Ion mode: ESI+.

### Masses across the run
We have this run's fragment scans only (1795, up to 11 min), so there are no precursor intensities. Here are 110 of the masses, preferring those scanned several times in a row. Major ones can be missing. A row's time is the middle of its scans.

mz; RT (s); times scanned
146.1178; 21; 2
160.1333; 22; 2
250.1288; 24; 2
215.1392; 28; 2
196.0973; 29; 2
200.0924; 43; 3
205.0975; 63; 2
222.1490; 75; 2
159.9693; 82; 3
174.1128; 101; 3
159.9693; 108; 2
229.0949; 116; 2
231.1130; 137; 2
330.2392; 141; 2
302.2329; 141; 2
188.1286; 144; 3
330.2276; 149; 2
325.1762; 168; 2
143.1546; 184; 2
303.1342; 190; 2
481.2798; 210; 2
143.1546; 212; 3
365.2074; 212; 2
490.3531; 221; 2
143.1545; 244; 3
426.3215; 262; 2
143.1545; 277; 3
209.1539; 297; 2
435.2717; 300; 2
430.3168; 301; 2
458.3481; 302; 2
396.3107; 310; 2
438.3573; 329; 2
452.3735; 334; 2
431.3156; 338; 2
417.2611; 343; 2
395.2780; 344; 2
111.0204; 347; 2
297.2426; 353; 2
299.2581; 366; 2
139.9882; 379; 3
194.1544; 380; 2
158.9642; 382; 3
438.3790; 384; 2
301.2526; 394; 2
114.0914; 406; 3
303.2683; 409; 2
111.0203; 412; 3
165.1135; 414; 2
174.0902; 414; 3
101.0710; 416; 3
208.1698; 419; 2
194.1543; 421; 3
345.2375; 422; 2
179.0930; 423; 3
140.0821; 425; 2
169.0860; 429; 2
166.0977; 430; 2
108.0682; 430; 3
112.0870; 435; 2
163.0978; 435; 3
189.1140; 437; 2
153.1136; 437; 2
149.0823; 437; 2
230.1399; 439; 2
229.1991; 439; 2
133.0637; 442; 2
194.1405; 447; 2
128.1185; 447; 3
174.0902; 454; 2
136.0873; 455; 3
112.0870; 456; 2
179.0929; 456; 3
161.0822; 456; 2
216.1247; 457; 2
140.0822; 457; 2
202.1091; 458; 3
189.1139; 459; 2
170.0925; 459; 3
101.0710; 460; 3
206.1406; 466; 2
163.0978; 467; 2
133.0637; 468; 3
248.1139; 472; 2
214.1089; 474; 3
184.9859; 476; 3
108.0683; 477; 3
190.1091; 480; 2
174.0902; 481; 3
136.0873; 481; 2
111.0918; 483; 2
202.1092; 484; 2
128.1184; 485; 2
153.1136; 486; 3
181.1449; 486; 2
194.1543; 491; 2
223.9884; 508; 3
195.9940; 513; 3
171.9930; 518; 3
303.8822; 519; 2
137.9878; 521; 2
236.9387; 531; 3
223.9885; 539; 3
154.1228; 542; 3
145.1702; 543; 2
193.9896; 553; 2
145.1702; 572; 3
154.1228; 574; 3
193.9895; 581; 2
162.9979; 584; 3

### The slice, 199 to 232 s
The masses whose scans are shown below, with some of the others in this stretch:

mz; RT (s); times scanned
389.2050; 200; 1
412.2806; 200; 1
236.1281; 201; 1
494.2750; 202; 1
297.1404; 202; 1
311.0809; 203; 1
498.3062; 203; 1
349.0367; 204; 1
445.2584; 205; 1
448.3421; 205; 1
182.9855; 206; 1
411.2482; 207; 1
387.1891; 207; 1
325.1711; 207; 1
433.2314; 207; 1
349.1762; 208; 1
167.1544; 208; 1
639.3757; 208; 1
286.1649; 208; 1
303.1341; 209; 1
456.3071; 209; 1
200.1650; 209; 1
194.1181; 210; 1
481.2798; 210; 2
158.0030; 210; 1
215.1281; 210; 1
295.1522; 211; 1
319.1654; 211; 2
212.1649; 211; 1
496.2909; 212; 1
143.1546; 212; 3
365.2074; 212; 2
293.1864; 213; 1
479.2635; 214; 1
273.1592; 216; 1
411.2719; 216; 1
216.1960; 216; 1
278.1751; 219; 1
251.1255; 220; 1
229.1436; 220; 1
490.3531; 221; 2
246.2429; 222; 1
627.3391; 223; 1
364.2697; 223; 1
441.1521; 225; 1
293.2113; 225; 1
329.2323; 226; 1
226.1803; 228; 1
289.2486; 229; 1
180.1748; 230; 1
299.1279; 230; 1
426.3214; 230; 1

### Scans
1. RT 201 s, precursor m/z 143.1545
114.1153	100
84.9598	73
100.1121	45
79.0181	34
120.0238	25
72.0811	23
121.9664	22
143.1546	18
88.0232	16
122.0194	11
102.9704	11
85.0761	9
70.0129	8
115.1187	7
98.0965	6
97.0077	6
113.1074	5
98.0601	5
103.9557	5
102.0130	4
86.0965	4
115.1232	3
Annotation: Likely formula C8H18N2 ([M+H]+, ion C8H19N2+). Much of the strong signal is not assigned to this ion.

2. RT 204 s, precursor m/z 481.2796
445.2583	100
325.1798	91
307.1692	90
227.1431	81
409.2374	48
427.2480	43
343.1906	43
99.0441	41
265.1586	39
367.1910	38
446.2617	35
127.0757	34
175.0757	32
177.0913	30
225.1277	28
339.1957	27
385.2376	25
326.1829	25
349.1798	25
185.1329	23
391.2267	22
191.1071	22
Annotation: Tentative composition C26H41O8+. Another ion of the same compound would help confirm this.
Peak assignments: 99.0441 = C5H7O2+; 127.0757 = C7H11O2+; 175.0757 = C11H11O2+; 177.0913 = C11H13O2+; 185.1329 = C14H17+; 191.1071 = C12H15O2+; 225.1277 = C16H17O+; 227.1431 = C16H19O+; 349.1798 = C23H25O3+; 367.1910 = C23H27O4+; 385.2376 = C24H33O4+; 391.2267 = C26H31O3+; 409.2374 = C26H33O4+; 427.2480 = C26H35O5+ loss of 3 H2O; 445.2583 = C26H37O6+ loss of 2 H2O

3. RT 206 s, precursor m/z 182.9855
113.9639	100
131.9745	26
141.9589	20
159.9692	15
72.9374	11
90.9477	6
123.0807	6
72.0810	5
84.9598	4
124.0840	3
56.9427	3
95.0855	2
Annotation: Reads as inorganic or metal-containing ion.

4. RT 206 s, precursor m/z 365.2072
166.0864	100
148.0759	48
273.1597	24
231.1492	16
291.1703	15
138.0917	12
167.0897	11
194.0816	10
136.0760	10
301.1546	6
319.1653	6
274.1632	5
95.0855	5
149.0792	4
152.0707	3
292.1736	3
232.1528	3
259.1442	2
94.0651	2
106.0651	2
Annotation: Tentative composition C19H29N2O5+.
Peak assignments: 95.0855 = C7H11+; 136.0760 = C8H10NO+; 138.0917 = C8H12NO+; 148.0759 = C9H10NO+; 166.0864 = C9H12NO2+; 194.0816 = C10H12NO3+; 231.1492 = C14H19N2O+; 273.1597 = C16H21N2O2+ loss of C3H8O3; 291.1703 = C16H23N2O3+ loss of C3H6O2; 301.1546 = C17H21N2O3+; 319.1653 = C17H23N2O4+ loss of C2H6O

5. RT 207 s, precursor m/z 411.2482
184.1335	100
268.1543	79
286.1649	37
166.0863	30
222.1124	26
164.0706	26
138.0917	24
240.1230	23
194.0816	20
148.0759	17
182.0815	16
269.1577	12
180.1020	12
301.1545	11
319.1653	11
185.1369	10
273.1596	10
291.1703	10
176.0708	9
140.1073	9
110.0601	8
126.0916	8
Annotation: Tentative composition C21H35N2O6+.
Peak assignments: 110.0601 = C6H8NO+; 126.0916 = C7H12NO+; 138.0917 = C8H12NO+; 140.1073 = C8H14NO+; 148.0759 = C9H10NO+; 164.0706 = C9H10NO2+; 166.0863 = C9H12NO2+; 176.0708 = C10H10NO2+; 180.1020 = C10H14NO2+; 182.0815 = C9H12NO3+; 184.1335 = C10H18NO2+; 194.0816 = C10H12NO3+; 222.1124 = C12H16NO3+; 240.1230 = C12H18NO4+; 268.1543 = C14H22NO4+; 286.1649 = C14H24NO5+; 291.1703 = C16H23N2O3+

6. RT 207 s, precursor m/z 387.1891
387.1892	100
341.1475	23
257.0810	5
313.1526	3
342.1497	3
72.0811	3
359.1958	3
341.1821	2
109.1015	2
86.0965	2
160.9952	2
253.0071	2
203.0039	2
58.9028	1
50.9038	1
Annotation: Tentative composition C19H28N2NaO5+. This scan alone may not settle the call.
Peak assignments: 72.0811 = C4H10N+; 86.0965 = C5H12N+; 109.1015 = C8H13+; 313.1526 = C16H22N2NaO3+ loss of C3H6O2; 341.1475 = C17H22N2NaO4+ loss of C2H6O; 359.1958 = C18H28N2NaO4+ loss of CO; 387.1892 = C19H28N2NaO5+ precursor

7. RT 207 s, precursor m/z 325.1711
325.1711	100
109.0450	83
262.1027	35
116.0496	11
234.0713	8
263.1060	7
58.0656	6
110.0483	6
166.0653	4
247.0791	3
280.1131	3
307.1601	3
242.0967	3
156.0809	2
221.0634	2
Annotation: Putatively Citalopram (C20H21FN2O, [M+H]+): CN(C)CCCC1(c2ccc(F)cc2)OCc2cc(C#N)ccc21.
Peak assignments: 58.0656 = C3H8N+ dimethyliminium; 109.0450 = C7H6F+ fluorobenzyl; 116.0496 = C8H6N+; 156.0809 = C11H10N+; 166.0653 = C12H8N+; 262.1027 = C18H13FN+; 280.1131 = C18H15FNO+ loss of C2H7N; 307.1601 = C20H20FN2+ loss of H2O; 325.1711 = C20H22FN2O+ precursor

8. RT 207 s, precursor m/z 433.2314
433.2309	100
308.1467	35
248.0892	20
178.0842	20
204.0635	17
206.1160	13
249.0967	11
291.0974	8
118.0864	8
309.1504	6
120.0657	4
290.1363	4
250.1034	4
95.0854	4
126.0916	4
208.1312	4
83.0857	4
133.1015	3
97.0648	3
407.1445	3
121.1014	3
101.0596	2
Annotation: Likely formula C21H34N2O6 ([M+Na]+, ion C21H34N2NaO6+).
Peak assignments: 83.0857 = C6H11+; 95.0854 = C7H11+; 97.0648 = C6H9O+; 101.0596 = C5H9O2+; 118.0864 = C5H12NO2+; 120.0657 = C4H10NO3+; 121.1014 = C9H13+; 126.0916 = C7H12NO+; 133.1015 = C10H13+; 178.0842 = C8H13NNaO2+; 204.0635 = C9H11NNaO3+; 206.1160 = C10H17NNaO2+; 208.1312 = C10H19NNaO2+; 248.0892 = C11H15NNaO4+; 249.0967 = C11H16NNaO4+•; 290.1363 = C14H21NNaO4+; 308.1467 = C14H23NNaO5+; 433.2309 = C21H34N2NaO6+ precursor

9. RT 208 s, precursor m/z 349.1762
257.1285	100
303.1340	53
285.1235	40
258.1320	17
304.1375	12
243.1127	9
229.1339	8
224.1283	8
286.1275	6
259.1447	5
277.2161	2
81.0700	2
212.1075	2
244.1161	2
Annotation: Likely formula C18H24N2O5 ([M+H]+, ion C18H25N2O5+).
Peak assignments: 224.1283 = C12H18NO3+; 229.1339 = C14H17N2O+; 243.1127 = C14H15N2O2+; 257.1285 = C15H17N2O2+ loss of C3H8O3; 259.1447 = C15H19N2O2+ loss of C3H6O3; 285.1235 = C16H17N2O3+; 303.1340 = C16H19N2O4+ loss of C2H6O

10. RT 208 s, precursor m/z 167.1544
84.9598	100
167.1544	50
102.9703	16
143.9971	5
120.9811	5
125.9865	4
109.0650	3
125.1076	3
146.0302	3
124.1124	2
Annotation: Tentative composition C10H19N2+. The call may need more than this one scan. Much of the strong signal is not assigned to this ion.

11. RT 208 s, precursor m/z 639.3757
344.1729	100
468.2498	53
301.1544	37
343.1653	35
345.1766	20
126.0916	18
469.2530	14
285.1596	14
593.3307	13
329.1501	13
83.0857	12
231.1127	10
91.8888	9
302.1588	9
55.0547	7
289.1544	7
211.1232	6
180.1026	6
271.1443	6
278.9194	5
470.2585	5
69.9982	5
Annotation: Tentative composition C35H51N4O7+. Likely class: Tetrapyrroles and derivatives.
Peak assignments: 55.0547 = C4H7+; 83.0857 = C6H11+; 126.0916 = C7H12NO+; 180.1026 = C10H14NO2+; 211.1232 = C14H15N2+; 231.1127 = C13H15N2O2+; 271.1443 = C16H19N2O2+; 285.1596 = C17H21N2O2+; 289.1544 = C16H21N2O3+; 301.1544 = C17H21N2O3+; 329.1501 = C18H21N2O4+; 343.1653 = C19H23N2O4+; 344.1729 = C19H24N2O4+•; 468.2498 = C26H34N3O5+

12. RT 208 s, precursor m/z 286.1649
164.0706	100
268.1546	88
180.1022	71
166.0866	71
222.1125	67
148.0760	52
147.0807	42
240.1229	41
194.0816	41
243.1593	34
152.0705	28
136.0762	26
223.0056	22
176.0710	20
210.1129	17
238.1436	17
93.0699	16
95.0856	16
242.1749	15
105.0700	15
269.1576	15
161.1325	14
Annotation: Likely formula C14H23NO5 ([M+H]+, ion C14H24NO5+).
Peak assignments: 93.0699 = C7H9+; 95.0856 = C7H11+; 105.0700 = C8H9+; 136.0762 = C8H10NO+; 147.0807 = C10H11O+; 148.0760 = C9H10NO+; 152.0705 = C8H10NO2+; 161.1325 = C12H17+; 166.0866 = C9H12NO2+; 180.1022 = C10H14NO2+; 210.1129 = C11H16NO3+ loss of C3H8O2; 222.1125 = C12H16NO3+; 238.1436 = C13H20NO3+ loss of CH4O2; 240.1229 = C12H18NO4+ loss of C2H6O; 242.1749 = C13H24NO3+ loss of CO2; 243.1593 = C13H23O4+ loss of HNCO; 268.1546 = C14H22NO4+ loss of H2O

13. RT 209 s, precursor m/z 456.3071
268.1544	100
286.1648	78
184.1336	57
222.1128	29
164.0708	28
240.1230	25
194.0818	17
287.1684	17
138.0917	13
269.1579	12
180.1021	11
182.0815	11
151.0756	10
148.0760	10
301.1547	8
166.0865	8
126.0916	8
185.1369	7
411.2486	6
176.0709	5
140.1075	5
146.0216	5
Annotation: Tentative formulas, best first: C23H42N3O6+ 0.56. The first would be C23H41N3O6 as [M+H]+. Under C23H42N3O6+: fragment formulas: 411.2486 C21H35N2O6+, 286.1648 C14H24NO5+, 268.1544 C14H22NO4+, 240.1230 C12H18NO4+, 222.1128 C12H16NO3+, 194.0818 C10H12NO3+, 184.1336 C10H18NO2+, 182.0815 C9H12NO3+, 180.1021 C10H14NO2+, 176.0709 C10H10NO2+, 166.0865 C9H12NO2+, 164.0708 C9H10NO2+, 151.0756 C9H11O2+, 148.0760 C9H10NO+, 140.1075 C8H14NO+, 138.0917 C8H12NO+, 126.0916 C7H12NO+.

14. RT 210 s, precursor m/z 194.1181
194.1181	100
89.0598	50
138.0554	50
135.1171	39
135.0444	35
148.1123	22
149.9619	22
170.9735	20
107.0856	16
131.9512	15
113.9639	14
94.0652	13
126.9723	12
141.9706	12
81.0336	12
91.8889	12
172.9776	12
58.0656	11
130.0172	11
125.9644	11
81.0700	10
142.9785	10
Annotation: Tentative composition C11H16NO2+.
Peak assignments: 58.0656 = C3H8N+; 81.0336 = C5H5O+; 81.0700 = C6H9+; 94.0652 = C6H8N+; 107.0856 = C8H11+ loss of C3H5NO2; 135.0444 = C8H7O2+ loss of C3H9N; 135.1171 = C10H15+ loss of CHNO2; 138.0554 = C7H8NO2+ loss of C4H8; 148.1123 = C10H14N+ loss of CH2O2; 194.1181 = C11H16NO2+ precursor

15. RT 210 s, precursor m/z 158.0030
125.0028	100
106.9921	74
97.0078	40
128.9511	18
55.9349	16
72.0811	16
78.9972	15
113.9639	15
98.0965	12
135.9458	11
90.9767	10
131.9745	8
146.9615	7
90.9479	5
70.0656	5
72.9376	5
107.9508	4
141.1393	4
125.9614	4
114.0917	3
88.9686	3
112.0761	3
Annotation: No annotation.

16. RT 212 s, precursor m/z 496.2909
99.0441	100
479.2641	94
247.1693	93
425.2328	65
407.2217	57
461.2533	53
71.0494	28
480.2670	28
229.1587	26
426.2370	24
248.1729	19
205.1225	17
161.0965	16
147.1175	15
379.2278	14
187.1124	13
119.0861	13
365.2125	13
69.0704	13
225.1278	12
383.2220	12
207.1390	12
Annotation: Likely formula C26H38O8 ([M+NH4]+, ion C26H42NO8+).
Peak assignments: 69.0704 = C5H9+; 71.0494 = C4H7O+; 99.0441 = C5H7O2+; 119.0861 = C9H11+; 147.1175 = C11H15+; 161.0965 = C11H13O+; 187.1124 = C13H15O+; 205.1225 = C13H17O2+; 207.1390 = C13H19O2+; 225.1278 = C16H17O+; 229.1587 = C16H21O+; 247.1693 = C16H23O2+; 365.2125 = C24H29O3+; 379.2278 = C25H31O3+; 383.2220 = C24H31O4+; 407.2217 = C26H31O4+; 425.2328 = C26H33O5+; 461.2533 = C26H37O7+ loss of H2O + NH3; 479.2641 = C26H39O8+ loss of NH3

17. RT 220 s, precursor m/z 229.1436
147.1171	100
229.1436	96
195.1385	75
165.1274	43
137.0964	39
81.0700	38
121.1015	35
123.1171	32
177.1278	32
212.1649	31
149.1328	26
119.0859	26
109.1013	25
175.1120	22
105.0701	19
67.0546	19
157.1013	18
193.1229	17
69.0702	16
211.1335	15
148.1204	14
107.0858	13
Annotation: Composition C12H21O4+; not identified further.
Peak assignments: 67.0546 = C5H7+; 69.0702 = C5H9+; 81.0700 = C6H9+; 105.0701 = C8H9+; 107.0858 = C8H11+; 109.1013 = C8H13+; 119.0859 = C9H11+; 121.1015 = C9H13+; 123.1171 = C9H15+; 137.0964 = C9H13O+ loss of C3H8O3; 147.1171 = C11H15+; 149.1328 = C11H17+ loss of CH4O4; 157.1013 = C12H13+; 165.1274 = C11H17O+ loss of CH2O2 + H2O; 175.1120 = C12H15O+ loss of 3 H2O; 193.1229 = C12H17O2+ loss of 2 H2O; 211.1335 = C12H19O3+ loss of H2O; 229.1436 = C12H21O4+ precursor

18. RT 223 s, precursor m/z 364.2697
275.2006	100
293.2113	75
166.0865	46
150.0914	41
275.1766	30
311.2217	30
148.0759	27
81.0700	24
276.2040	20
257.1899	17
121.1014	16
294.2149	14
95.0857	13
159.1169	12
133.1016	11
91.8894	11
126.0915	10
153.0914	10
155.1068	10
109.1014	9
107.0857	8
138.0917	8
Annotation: Composition C18H38NO6+; not identified further.
Peak assignments: 81.0700 = C6H9+; 95.0857 = C7H11+; 107.0857 = C8H11+; 109.1014 = C8H13+; 121.1014 = C9H13+; 133.1016 = C10H13+; 150.0914 = C9H12NO+; 153.0914 = C9H13O2+; 155.1068 = C9H15O2+; 159.1169 = C12H15+; 166.0865 = C9H12NO2+; 275.2006 = C18H27O2+; 293.2113 = C18H29O3+; 311.2217 = C18H31O4+ loss of 2 H2O + NH3

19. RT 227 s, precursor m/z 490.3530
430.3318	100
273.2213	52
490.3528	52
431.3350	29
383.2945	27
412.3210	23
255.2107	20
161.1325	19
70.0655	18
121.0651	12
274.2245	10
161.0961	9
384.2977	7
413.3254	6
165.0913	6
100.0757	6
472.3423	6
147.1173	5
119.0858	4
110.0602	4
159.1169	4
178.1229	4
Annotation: Composition C29H48NO5+; not identified further. Likely class: Steroids and steroid derivatives.
Peak assignments: 70.0655 = C4H8N+; 100.0757 = C5H10NO+; 110.0602 = C6H8NO+; 119.0858 = C9H11+; 121.0651 = C8H9O+; 147.1173 = C11H15+; 159.1169 = C12H15+; 161.0961 = C11H13O+; 161.1325 = C12H17+; 165.0913 = C10H13O2+; 255.2107 = C19H27+; 273.2213 = C19H29O+; 383.2945 = C26H39O2+; 412.3210 = C27H42NO2+ loss of C2H6O3; 430.3318 = C27H44NO3+ loss of C2H4O2; 472.3423 = C29H46NO4+ loss of H2O; 490.3528 = C29H48NO5+ precursor

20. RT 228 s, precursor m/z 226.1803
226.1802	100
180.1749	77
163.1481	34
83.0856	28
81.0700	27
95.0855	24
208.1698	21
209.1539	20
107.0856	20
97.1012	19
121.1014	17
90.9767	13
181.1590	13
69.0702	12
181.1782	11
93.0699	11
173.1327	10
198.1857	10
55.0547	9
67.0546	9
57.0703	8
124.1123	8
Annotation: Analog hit: FA 13:1;O2 | [M+H-H2O]+ | delta -0.9840 | +HN -O. That gives C13H24NO2+. The formula is firmer than the structure.
Peak assignments: 55.0547 = C4H7+; 57.0703 = C4H9+; 67.0546 = C5H7+; 69.0702 = C5H9+; 81.0700 = C6H9+; 83.0856 = C6H11+; 93.0699 = C7H9+; 95.0855 = C7H11+; 97.1012 = C7H13+; 107.0856 = C8H11+; 121.1014 = C9H13+; 124.1123 = C8H14N+; 163.1481 = C12H19+ loss of CH5NO2; 180.1749 = C12H22N+ loss of CH2O2; 181.1590 = C12H21O+ loss of CH3NO; 226.1802 = C13H24NO2+ precursor

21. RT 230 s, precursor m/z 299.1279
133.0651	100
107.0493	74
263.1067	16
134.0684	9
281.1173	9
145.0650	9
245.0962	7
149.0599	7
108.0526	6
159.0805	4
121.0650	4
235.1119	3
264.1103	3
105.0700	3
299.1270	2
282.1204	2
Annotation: Putatively Enterolactone (C18H18O4, [M+H]+): O=C1OCC(Cc2cccc(O)c2)C1Cc1cccc(O)c1. Compound class: Lignans, neolignans and related compounds / Furanoid lignans.
Peak assignments: 105.0700 = C8H9+; 107.0493 = C7H7O+ (piece *Cc1cccc(O)c1); 121.0650 = C8H9O+; 133.0651 = C9H9O+; 145.0650 = C10H9O+; 149.0599 = C9H9O2+; 159.0805 = C11H11O+; 235.1119 = C17H15O+ loss of CH2O2 + H2O; 245.0962 = C18H13O+ loss of 3 H2O; 263.1067 = C18H15O2+ loss of 2 H2O; 281.1173 = C18H17O3+ loss of H2O; 299.1270 = C18H19O4+ precursor

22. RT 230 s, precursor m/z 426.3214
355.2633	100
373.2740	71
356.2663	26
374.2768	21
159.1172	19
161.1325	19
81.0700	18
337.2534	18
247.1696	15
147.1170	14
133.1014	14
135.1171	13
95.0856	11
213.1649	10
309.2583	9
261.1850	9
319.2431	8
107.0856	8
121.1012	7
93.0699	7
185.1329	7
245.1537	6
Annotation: C24H40O5, [M+NH4]+: cholic acid or an isomer (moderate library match). CC(CCC(=O)O)C1CCC2C3C(O)CC4CC(O)CCC4(C)C3CC(O)C12C. Compound class: Steroids and steroid derivatives.
Peak assignments: 81.0700 = C6H9+; 93.0699 = C7H9+; 95.0856 = C7H11+; 107.0856 = C8H11+; 121.1012 = C9H13+; 133.1014 = C10H13+; 135.1171 = C10H15+; 147.1170 = C11H15+; 159.1172 = C12H15+; 161.1325 = C12H17+; 185.1329 = C14H17+; 213.1649 = C16H21+; 337.2534 = C24H33O+; 355.2633 = C24H35O2+; 373.2740 = C24H37O3+ loss of 2 H2O + NH3

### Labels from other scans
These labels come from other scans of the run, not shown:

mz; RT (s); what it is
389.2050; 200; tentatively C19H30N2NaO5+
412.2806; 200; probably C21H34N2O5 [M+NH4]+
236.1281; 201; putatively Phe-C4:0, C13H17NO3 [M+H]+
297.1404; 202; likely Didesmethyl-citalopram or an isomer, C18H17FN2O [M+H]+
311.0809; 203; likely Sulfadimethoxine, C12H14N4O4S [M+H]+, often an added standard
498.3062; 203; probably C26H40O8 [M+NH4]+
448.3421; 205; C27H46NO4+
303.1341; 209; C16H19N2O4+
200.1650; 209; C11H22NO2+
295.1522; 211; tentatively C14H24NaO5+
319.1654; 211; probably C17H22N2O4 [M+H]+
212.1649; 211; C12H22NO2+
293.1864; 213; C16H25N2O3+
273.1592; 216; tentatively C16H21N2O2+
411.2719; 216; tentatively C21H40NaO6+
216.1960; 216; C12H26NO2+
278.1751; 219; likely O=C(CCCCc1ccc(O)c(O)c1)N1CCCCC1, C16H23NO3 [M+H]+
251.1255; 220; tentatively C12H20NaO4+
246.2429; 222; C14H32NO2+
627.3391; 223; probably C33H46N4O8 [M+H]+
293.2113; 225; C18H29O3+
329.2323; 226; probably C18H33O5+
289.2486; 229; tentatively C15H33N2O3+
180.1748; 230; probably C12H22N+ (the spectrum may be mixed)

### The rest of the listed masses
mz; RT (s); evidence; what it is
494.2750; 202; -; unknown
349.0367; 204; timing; probably [M+K]+ of the molecule that gives 311.0809 (likely Sulfadimethoxine), often an added standard
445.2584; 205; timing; probably [M+H-2H2O]+ of the molecule that gives 498.3062 (C26H40O8)
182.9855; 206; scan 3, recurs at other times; probably an inorganic or metal-containing ion (perhaps background, or a peak's tail)
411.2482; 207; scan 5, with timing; probably [M+H]+ of the molecule that gives 433.2314 (C21H34N2O6)
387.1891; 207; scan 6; tentatively C19H28N2NaO5+
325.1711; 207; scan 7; putatively Citalopram, C20H21FN2O [M+H]+
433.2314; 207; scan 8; probably C21H34N2O6 [M+Na]+
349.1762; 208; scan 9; probably C18H24N2O5 [M+H]+
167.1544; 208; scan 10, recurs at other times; tentatively C10H19N2+ (the spectrum may be mixed) (perhaps background, or a peak's tail)
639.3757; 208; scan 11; tentatively C35H51N4O7+
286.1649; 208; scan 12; probably C14H23NO5 [M+H]+
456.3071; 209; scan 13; unknown
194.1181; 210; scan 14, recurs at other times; tentatively C11H16NO2+ (perhaps background, or a peak's tail)
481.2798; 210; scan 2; tentatively C26H41O8+
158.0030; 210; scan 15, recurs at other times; unknown (perhaps background, or a peak's tail)
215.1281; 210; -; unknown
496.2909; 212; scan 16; probably C26H38O8 [M+NH4]+
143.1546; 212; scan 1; probably C8H18N2 [M+H]+ (the spectrum may be mixed)
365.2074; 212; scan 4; tentatively C19H29N2O5+
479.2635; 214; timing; probably [M+H]+ of the molecule that gives 496.2909 (C26H38O8)
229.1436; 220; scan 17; C12H21O4+
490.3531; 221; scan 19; C29H48NO5+
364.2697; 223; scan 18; C18H38NO6+
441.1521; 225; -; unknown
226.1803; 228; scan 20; C13H24NO2+
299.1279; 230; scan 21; putatively Enterolactone, C18H18O4 [M+H]+
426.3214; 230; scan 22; tentatively cholic acid or an isomer, C24H40O5 [M+NH4]+

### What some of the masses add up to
- At 203 s, 2 masses probably come from one molecule, likely Sulfadimethoxine (C12H14N4O4S), often an added standard: 311.0809 [M+H]+ and 349.0367 [M+K]+.
- At 203 s, 2 masses probably come from one molecule, C26H40O8: 498.3062 [M+NH4]+ and 445.2584 [M+H-2H2O]+.
- At 207 s, 2 masses probably come from one molecule, C21H34N2O6: 433.2314 [M+Na]+ and 411.2482 [M+H]+.
- At 212 s, 2 masses probably come from one molecule, C26H38O8: 496.2909 [M+NH4]+ and 479.2635 [M+H]+.